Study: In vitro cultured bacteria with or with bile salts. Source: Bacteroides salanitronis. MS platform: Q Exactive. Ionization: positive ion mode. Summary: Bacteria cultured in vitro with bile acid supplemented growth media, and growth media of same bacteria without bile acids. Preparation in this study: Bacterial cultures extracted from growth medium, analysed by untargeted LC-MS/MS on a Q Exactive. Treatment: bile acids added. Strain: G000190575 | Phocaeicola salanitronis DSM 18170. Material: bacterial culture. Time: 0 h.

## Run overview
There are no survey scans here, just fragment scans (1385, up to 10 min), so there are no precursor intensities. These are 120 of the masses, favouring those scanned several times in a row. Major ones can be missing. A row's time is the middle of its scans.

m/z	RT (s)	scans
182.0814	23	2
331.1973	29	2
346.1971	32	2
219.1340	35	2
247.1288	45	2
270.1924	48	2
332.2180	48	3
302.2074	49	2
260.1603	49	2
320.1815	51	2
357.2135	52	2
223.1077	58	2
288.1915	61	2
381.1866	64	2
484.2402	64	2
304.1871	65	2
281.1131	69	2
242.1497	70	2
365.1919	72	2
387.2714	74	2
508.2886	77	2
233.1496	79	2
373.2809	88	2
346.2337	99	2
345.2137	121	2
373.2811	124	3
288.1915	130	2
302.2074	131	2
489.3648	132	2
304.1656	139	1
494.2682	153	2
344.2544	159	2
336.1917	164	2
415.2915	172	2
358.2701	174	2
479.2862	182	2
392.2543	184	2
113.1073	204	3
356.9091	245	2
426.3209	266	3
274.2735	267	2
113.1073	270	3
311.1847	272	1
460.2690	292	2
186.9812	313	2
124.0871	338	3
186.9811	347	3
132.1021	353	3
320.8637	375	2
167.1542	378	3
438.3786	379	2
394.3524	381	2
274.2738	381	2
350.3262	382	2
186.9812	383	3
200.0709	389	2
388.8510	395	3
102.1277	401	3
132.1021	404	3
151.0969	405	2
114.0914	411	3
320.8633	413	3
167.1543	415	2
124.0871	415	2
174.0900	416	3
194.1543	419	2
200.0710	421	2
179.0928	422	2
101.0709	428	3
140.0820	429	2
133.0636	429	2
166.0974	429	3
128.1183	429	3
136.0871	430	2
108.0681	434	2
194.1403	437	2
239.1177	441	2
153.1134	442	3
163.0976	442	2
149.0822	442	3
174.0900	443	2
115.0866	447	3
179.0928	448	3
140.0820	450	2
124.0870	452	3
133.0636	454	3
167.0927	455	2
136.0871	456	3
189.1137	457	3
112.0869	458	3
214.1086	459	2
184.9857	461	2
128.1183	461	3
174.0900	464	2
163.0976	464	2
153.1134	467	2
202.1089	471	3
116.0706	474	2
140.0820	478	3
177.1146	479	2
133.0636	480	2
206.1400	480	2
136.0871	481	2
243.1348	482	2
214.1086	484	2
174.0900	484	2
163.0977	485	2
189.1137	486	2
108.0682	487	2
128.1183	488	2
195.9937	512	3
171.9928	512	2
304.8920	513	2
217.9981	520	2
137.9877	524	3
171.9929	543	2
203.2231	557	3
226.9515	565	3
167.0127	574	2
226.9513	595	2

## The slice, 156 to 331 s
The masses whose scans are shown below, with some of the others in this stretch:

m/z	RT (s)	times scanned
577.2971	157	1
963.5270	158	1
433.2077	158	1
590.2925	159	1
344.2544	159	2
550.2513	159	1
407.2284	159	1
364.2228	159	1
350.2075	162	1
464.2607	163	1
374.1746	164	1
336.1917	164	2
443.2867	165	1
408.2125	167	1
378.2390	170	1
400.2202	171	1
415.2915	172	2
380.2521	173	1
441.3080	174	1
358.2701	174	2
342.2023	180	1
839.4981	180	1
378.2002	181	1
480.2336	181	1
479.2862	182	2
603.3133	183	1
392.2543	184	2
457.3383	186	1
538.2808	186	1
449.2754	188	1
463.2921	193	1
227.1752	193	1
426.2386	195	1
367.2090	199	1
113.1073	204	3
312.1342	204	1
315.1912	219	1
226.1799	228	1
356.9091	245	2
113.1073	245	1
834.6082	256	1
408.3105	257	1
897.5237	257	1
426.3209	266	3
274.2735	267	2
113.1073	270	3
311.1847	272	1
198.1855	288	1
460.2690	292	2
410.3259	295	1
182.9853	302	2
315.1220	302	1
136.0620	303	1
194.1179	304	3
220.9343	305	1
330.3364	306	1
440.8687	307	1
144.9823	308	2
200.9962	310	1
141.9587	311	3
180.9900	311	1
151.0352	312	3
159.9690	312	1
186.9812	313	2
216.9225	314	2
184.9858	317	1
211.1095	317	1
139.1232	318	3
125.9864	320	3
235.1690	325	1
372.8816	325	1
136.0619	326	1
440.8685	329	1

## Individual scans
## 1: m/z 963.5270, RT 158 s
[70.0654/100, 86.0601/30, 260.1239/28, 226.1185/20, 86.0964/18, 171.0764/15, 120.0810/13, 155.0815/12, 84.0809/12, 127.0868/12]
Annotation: By mass alone: 171.0764 C7H11N2O3+, 155.0815 C7H11N2O2+, 127.0868 C6H11N2O+, 120.0810 C8H10N+, 86.0964 C5H12N+, 86.0601 C4H8NO+, 84.0809 C5H10N+, 70.0654 C4H8N+. Commonly read as 86.0964 (leucine or isoleucine immonium), 70.0654 (proline immonium), though other structures fit. No formula scored well. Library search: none.

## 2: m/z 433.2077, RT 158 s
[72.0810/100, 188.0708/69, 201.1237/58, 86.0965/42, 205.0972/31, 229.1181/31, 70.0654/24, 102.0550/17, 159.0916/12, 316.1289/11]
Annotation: Tentatively CC(C)C(N)C(=O)NC(CCC(=O)O)C(=O)NC(Cc1c[nH]c2ccccc12)C(=O)O or a related isomer (C21H28N4O6, [M+H]+). Estimated probability 0.52. Class: Polypeptides.
Chance of each structure for C21H28N4O6 [M+H]+: CC(C)C(N)C(=O)NC(CCC(=O)O)C(=O)NC(Cc1c[nH]c2ccccc12)C(=O)O (0.34) | CC(C)C(NC(=O)C(N)CCC(=O)O)C(=O)NC(Cc1c[nH]c2ccccc12)C(=O)O (0.07) | other (0.59)
Peaks: 70.0654 C4H8N+ | 72.0810 C4H10N+ | 86.0965 C5H12N+ | 102.0550 C4H8NO2+ | 159.0916 C10H11N2+ | 188.0708 C11H10NO2+ | 201.1237 C9H17N2O3+ | 205.0972 C11H13N2O2+ | 229.1181 C10H17N2O4+ | 316.1289 C16H18N3O4+ loss of C5H11NO2

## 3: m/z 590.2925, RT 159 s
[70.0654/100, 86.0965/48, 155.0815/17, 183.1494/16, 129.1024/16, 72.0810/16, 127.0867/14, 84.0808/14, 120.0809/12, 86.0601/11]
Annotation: Ion formula probably C27H40N7O8+. Estimated probability 0.55.
Peaks: 70.0654 C4H8N+ | 72.0810 C4H10N+ | 84.0808 C5H10N+ | 86.0601 C4H8NO+ | 86.0965 C5H12N+ | 120.0809 C8H10N+ | 127.0867 C6H11N2O+ | 129.1024 C6H13N2O+ | 155.0815 C7H11N2O2+ | 183.1494 C10H19N2O+

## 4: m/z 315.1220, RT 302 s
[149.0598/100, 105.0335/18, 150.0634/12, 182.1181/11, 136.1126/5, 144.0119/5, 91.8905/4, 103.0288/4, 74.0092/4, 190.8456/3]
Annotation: Likely Diethylene glycol dibenzoate, O=C(OCCOCCOC(=O)c1ccccc1)c1ccccc1 (C18H18O5, [M+H]+). This scan alone may not settle the call. Estimated probability 0.78.
Chance of each structure for C18H18O5 [M+H]+: Diethylene glycol dibenzoate, O=C(OCCOCCOC(=O)c1ccccc1)c1ccccc1 (0.78) | other (0.22)
Peaks: 105.0335 C7H5O+ benzoyl | 149.0598 C9H9O2+ (piece *CCOC(=O)c1ccccc1)

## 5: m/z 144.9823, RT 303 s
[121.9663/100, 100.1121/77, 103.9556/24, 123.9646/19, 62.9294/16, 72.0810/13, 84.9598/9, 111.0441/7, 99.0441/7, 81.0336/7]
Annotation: Likely inorganic or metal-containing ion. This scan alone may not settle the call. Estimated probability 0.78.

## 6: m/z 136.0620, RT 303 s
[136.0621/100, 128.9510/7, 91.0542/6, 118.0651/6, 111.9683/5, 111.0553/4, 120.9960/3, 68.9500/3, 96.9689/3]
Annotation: Ion formula probably C5H6N5+. This scan alone may not settle the call.

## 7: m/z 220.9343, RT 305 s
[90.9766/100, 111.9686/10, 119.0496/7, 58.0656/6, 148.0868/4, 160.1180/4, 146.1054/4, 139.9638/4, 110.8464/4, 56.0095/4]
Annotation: Likely inorganic or metal-containing ion. Estimated probability 0.80.

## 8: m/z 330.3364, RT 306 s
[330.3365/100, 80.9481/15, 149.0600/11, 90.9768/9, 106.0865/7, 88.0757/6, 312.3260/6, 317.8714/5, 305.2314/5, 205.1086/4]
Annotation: Composition C20H44NO2+; not identified further.

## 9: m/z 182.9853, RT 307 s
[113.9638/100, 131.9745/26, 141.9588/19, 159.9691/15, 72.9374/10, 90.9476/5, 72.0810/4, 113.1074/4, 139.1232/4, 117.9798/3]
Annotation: Likely inorganic or metal-containing ion. Estimated probability 0.80.

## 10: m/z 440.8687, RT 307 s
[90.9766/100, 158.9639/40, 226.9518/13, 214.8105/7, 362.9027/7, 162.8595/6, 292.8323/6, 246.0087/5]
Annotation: Likely inorganic or metal-containing ion. Estimated probability 0.80.

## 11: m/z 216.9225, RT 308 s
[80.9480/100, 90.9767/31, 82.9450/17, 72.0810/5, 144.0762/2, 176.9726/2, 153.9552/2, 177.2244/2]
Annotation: Reads as salt cluster ion (C2O2ClF3Na3+). Estimated probability 0.97.

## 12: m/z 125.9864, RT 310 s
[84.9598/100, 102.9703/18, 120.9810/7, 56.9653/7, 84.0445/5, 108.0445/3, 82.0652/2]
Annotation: Reads as calcium adduct ion (CaC3H4NO2+). Estimated probability 0.65.

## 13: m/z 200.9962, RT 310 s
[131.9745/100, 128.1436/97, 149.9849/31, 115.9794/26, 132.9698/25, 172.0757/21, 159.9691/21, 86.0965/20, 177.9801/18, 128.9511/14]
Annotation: Likely inorganic or metal-containing ion. Estimated probability 0.80.

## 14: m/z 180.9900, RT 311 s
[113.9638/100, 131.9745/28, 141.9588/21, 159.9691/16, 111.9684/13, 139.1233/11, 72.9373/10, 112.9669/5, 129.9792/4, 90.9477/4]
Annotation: Likely inorganic or metal-containing ion. Estimated probability 0.80.

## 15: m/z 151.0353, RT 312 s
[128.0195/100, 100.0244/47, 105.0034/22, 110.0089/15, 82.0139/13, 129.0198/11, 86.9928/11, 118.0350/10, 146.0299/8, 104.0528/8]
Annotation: Reads as magnesium adduct ion (MgC5H7N2O2+). Estimated probability 0.79.

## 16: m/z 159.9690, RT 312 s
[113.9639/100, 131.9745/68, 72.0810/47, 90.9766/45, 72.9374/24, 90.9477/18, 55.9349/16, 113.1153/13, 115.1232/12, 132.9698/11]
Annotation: Likely inorganic or metal-containing ion. Estimated probability 0.80.

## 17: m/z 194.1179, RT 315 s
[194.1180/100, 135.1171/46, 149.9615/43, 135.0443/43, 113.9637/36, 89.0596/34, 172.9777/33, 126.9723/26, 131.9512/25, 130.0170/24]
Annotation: Ion formula probably C11H16NO2+. This scan alone may not settle the call.

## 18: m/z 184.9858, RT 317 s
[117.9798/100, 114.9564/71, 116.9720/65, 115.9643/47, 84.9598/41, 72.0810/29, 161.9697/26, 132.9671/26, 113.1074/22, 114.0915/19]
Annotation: Likely inorganic or metal-containing ion. This scan alone may not settle the call. Estimated probability 0.78.

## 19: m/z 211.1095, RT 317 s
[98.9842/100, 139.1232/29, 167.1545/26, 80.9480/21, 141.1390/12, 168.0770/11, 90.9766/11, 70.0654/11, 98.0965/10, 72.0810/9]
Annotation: By mass alone: 139.1232 C8H15N2+, 98.0965 C6H12N+, 72.0810 C4H10N+, 70.0654 C4H8N+. No formula scored well. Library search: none.

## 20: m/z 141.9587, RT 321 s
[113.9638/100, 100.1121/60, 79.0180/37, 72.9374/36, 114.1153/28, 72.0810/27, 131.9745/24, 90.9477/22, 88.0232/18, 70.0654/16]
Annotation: Likely inorganic or metal-containing ion. This scan alone may not settle the call. Estimated probability 0.78.

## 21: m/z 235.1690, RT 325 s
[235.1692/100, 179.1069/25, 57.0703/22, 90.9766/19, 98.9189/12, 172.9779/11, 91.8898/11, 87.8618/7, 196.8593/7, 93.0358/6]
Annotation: Likely 3,5-Ditert-butyl-4-hydroxybenzaldehyde, CC(C)(C)c1cc(C=O)cc(C(C)(C)C)c1O (C15H22O2, [M+H]+).

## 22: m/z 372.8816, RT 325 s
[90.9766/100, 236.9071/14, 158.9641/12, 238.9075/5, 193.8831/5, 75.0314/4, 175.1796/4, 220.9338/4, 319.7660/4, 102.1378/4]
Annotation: Likely inorganic or metal-containing ion. Estimated probability 0.80.

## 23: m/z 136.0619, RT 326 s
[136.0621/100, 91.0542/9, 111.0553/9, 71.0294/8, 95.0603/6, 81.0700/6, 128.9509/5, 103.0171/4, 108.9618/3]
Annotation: Ion formula probably C5H6N5+. This scan alone may not settle the call.

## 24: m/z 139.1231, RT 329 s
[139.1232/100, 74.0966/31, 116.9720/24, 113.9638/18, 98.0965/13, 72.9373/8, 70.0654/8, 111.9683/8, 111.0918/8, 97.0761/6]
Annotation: Ion formula probably C8H15N2+. The call may need more than this one scan.

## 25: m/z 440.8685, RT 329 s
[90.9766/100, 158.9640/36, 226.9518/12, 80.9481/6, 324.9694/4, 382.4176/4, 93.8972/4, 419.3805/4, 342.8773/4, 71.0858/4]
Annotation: Likely inorganic or metal-containing ion. Estimated probability 0.80.

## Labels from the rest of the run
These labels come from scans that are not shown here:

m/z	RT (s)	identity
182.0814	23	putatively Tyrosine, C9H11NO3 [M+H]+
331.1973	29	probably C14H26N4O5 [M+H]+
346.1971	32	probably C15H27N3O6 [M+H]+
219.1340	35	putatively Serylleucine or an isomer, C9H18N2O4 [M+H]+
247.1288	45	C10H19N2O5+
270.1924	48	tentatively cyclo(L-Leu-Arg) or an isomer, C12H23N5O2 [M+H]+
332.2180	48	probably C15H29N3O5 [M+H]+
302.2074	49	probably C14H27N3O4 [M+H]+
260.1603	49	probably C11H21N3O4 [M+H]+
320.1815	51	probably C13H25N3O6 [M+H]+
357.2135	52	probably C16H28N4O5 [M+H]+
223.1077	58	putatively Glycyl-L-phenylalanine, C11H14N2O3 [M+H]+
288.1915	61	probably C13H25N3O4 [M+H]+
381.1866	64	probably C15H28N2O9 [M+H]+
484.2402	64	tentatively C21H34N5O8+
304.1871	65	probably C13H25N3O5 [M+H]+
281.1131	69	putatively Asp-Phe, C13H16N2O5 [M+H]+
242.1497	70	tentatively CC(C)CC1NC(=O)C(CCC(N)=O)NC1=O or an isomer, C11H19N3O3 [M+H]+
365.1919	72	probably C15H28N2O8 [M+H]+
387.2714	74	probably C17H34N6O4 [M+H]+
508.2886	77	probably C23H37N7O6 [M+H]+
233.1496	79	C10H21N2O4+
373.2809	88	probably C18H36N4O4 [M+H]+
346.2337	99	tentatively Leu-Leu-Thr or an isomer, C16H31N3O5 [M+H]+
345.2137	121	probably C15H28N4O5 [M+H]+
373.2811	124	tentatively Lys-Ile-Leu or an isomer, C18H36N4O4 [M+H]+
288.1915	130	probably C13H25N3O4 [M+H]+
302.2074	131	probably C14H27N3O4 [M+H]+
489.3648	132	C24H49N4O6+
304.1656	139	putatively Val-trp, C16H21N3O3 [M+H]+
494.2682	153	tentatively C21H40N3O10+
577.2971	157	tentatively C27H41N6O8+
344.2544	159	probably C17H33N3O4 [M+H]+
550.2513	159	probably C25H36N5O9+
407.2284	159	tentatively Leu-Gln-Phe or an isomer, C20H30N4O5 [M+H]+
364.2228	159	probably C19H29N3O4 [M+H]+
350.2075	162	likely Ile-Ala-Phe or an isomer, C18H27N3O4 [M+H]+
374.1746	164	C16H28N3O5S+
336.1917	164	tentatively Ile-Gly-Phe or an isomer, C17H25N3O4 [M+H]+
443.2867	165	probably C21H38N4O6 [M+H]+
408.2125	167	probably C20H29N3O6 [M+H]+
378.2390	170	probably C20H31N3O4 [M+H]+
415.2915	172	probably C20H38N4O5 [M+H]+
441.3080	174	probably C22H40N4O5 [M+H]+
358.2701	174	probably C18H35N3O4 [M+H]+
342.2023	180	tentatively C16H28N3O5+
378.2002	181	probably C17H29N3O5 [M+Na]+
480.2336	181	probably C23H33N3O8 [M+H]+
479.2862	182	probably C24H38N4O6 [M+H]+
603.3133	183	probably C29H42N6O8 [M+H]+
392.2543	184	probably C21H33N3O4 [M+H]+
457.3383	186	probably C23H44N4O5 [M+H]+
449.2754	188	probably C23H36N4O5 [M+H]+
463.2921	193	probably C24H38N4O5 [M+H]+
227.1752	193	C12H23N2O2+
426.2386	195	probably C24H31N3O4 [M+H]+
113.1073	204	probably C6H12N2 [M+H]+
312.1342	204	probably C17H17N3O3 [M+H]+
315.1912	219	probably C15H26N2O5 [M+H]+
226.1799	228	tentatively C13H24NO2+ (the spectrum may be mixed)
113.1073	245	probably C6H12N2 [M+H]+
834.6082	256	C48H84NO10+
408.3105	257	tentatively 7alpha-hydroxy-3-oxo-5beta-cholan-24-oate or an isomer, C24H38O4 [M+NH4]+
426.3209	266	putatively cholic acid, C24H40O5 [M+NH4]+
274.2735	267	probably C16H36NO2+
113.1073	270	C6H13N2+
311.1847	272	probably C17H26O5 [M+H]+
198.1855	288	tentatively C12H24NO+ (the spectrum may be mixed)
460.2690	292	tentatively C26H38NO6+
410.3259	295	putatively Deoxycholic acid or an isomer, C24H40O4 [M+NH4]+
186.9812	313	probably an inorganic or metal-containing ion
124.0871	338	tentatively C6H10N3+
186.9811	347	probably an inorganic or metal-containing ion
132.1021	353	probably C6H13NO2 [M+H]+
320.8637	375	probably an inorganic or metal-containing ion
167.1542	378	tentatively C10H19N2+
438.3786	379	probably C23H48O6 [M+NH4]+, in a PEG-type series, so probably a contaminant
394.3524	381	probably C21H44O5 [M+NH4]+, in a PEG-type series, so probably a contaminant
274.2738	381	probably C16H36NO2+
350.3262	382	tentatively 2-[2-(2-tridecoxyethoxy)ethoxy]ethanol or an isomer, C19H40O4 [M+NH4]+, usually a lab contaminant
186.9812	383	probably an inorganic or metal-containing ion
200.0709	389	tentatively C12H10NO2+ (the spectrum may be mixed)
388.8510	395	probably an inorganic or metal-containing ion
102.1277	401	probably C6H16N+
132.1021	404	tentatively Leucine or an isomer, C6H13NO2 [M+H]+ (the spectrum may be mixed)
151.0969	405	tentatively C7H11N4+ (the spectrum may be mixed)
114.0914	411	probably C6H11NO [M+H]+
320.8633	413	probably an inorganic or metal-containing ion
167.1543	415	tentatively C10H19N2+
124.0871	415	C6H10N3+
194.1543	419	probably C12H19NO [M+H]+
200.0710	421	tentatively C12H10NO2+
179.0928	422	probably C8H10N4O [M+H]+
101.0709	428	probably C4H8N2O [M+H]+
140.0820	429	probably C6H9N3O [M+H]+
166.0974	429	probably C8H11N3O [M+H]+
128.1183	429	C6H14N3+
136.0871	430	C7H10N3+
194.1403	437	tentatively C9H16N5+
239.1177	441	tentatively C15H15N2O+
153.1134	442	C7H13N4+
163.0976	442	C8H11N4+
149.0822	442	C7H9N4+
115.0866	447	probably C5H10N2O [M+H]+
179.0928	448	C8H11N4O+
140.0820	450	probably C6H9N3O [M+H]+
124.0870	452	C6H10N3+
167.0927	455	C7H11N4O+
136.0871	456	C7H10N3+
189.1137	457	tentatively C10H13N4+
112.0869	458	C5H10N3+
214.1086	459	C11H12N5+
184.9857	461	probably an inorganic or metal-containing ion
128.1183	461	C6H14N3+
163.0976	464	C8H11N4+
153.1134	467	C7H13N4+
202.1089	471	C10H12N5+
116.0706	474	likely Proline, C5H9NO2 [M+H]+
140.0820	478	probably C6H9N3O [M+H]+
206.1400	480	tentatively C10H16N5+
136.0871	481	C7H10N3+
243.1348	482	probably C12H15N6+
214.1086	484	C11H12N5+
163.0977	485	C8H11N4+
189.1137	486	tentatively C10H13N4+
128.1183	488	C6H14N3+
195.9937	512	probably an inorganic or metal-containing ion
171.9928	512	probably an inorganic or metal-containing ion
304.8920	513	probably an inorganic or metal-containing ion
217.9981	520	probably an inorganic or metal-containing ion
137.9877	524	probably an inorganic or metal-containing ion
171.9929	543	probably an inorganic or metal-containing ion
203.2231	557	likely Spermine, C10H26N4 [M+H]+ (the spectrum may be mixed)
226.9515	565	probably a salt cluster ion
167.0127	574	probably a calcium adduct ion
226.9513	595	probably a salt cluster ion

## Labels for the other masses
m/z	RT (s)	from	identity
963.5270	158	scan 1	not assigned
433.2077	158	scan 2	tentatively CC(C)C(N)C(=O)NC(CCC(=O)O)C(=O)NC(Cc1c[nH]c2ccccc12)C(=O)O or an isomer, C21H28N4O6 [M+H]+
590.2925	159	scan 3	tentatively C27H40N7O8+
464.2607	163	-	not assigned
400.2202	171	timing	probably [M+Na]+ of the molecule that gives 378.2390 (C20H31N3O4)
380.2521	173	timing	probably [M+Na]+ of the molecule that gives 358.2701 (C18H35N3O4)
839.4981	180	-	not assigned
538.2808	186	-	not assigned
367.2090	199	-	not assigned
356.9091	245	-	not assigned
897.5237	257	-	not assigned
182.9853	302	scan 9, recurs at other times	probably an inorganic or metal-containing ion (perhaps background, or a peak's tail)
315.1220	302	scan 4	likely Diethylene glycol dibenzoate, C18H18O5 [M+H]+, usually a lab contaminant
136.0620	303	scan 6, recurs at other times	tentatively C5H6N5+ (perhaps background, or a peak's tail)
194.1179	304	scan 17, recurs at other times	tentatively C11H16NO2+ (perhaps background, or a peak's tail)
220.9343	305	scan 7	probably an inorganic or metal-containing ion
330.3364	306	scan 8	probably C20H44NO2+
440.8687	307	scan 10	probably an inorganic or metal-containing ion
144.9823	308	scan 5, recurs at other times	probably an inorganic or metal-containing ion (perhaps background, or a peak's tail)
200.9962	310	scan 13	probably an inorganic or metal-containing ion
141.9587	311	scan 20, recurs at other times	probably an inorganic or metal-containing ion (perhaps background, or a peak's tail)
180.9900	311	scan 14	probably an inorganic or metal-containing ion
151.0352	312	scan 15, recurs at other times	probably a magnesium adduct ion (perhaps background, or a peak's tail)
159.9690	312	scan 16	probably an inorganic or metal-containing ion
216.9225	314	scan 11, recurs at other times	probably a salt cluster ion (perhaps background, or a peak's tail)
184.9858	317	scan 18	probably an inorganic or metal-containing ion
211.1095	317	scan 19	not assigned
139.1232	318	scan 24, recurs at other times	tentatively C8H15N2+ (perhaps background, or a peak's tail)
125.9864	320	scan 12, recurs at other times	probably a calcium adduct ion (perhaps background, or a peak's tail)
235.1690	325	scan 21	likely 3,5-Ditert-butyl-4-hydroxybenzaldehyde, C15H22O2 [M+H]+, usually a lab contaminant
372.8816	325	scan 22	probably an inorganic or metal-containing ion
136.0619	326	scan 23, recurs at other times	tentatively C5H6N5+ (perhaps background, or a peak's tail)
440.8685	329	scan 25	probably an inorganic or metal-containing ion
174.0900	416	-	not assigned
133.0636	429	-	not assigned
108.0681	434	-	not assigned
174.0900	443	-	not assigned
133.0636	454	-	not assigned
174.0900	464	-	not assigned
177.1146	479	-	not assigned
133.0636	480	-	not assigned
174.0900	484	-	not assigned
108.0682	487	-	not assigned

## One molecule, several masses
- At 170 s, 2 masses probably come from one molecule, C20H31N3O4: 378.2390 [M+H]+ and 400.2202 [M+Na]+.
- At 174 s, 2 masses probably come from one molecule, C18H35N3O4: 358.2701 [M+H]+ and 380.2521 [M+Na]+.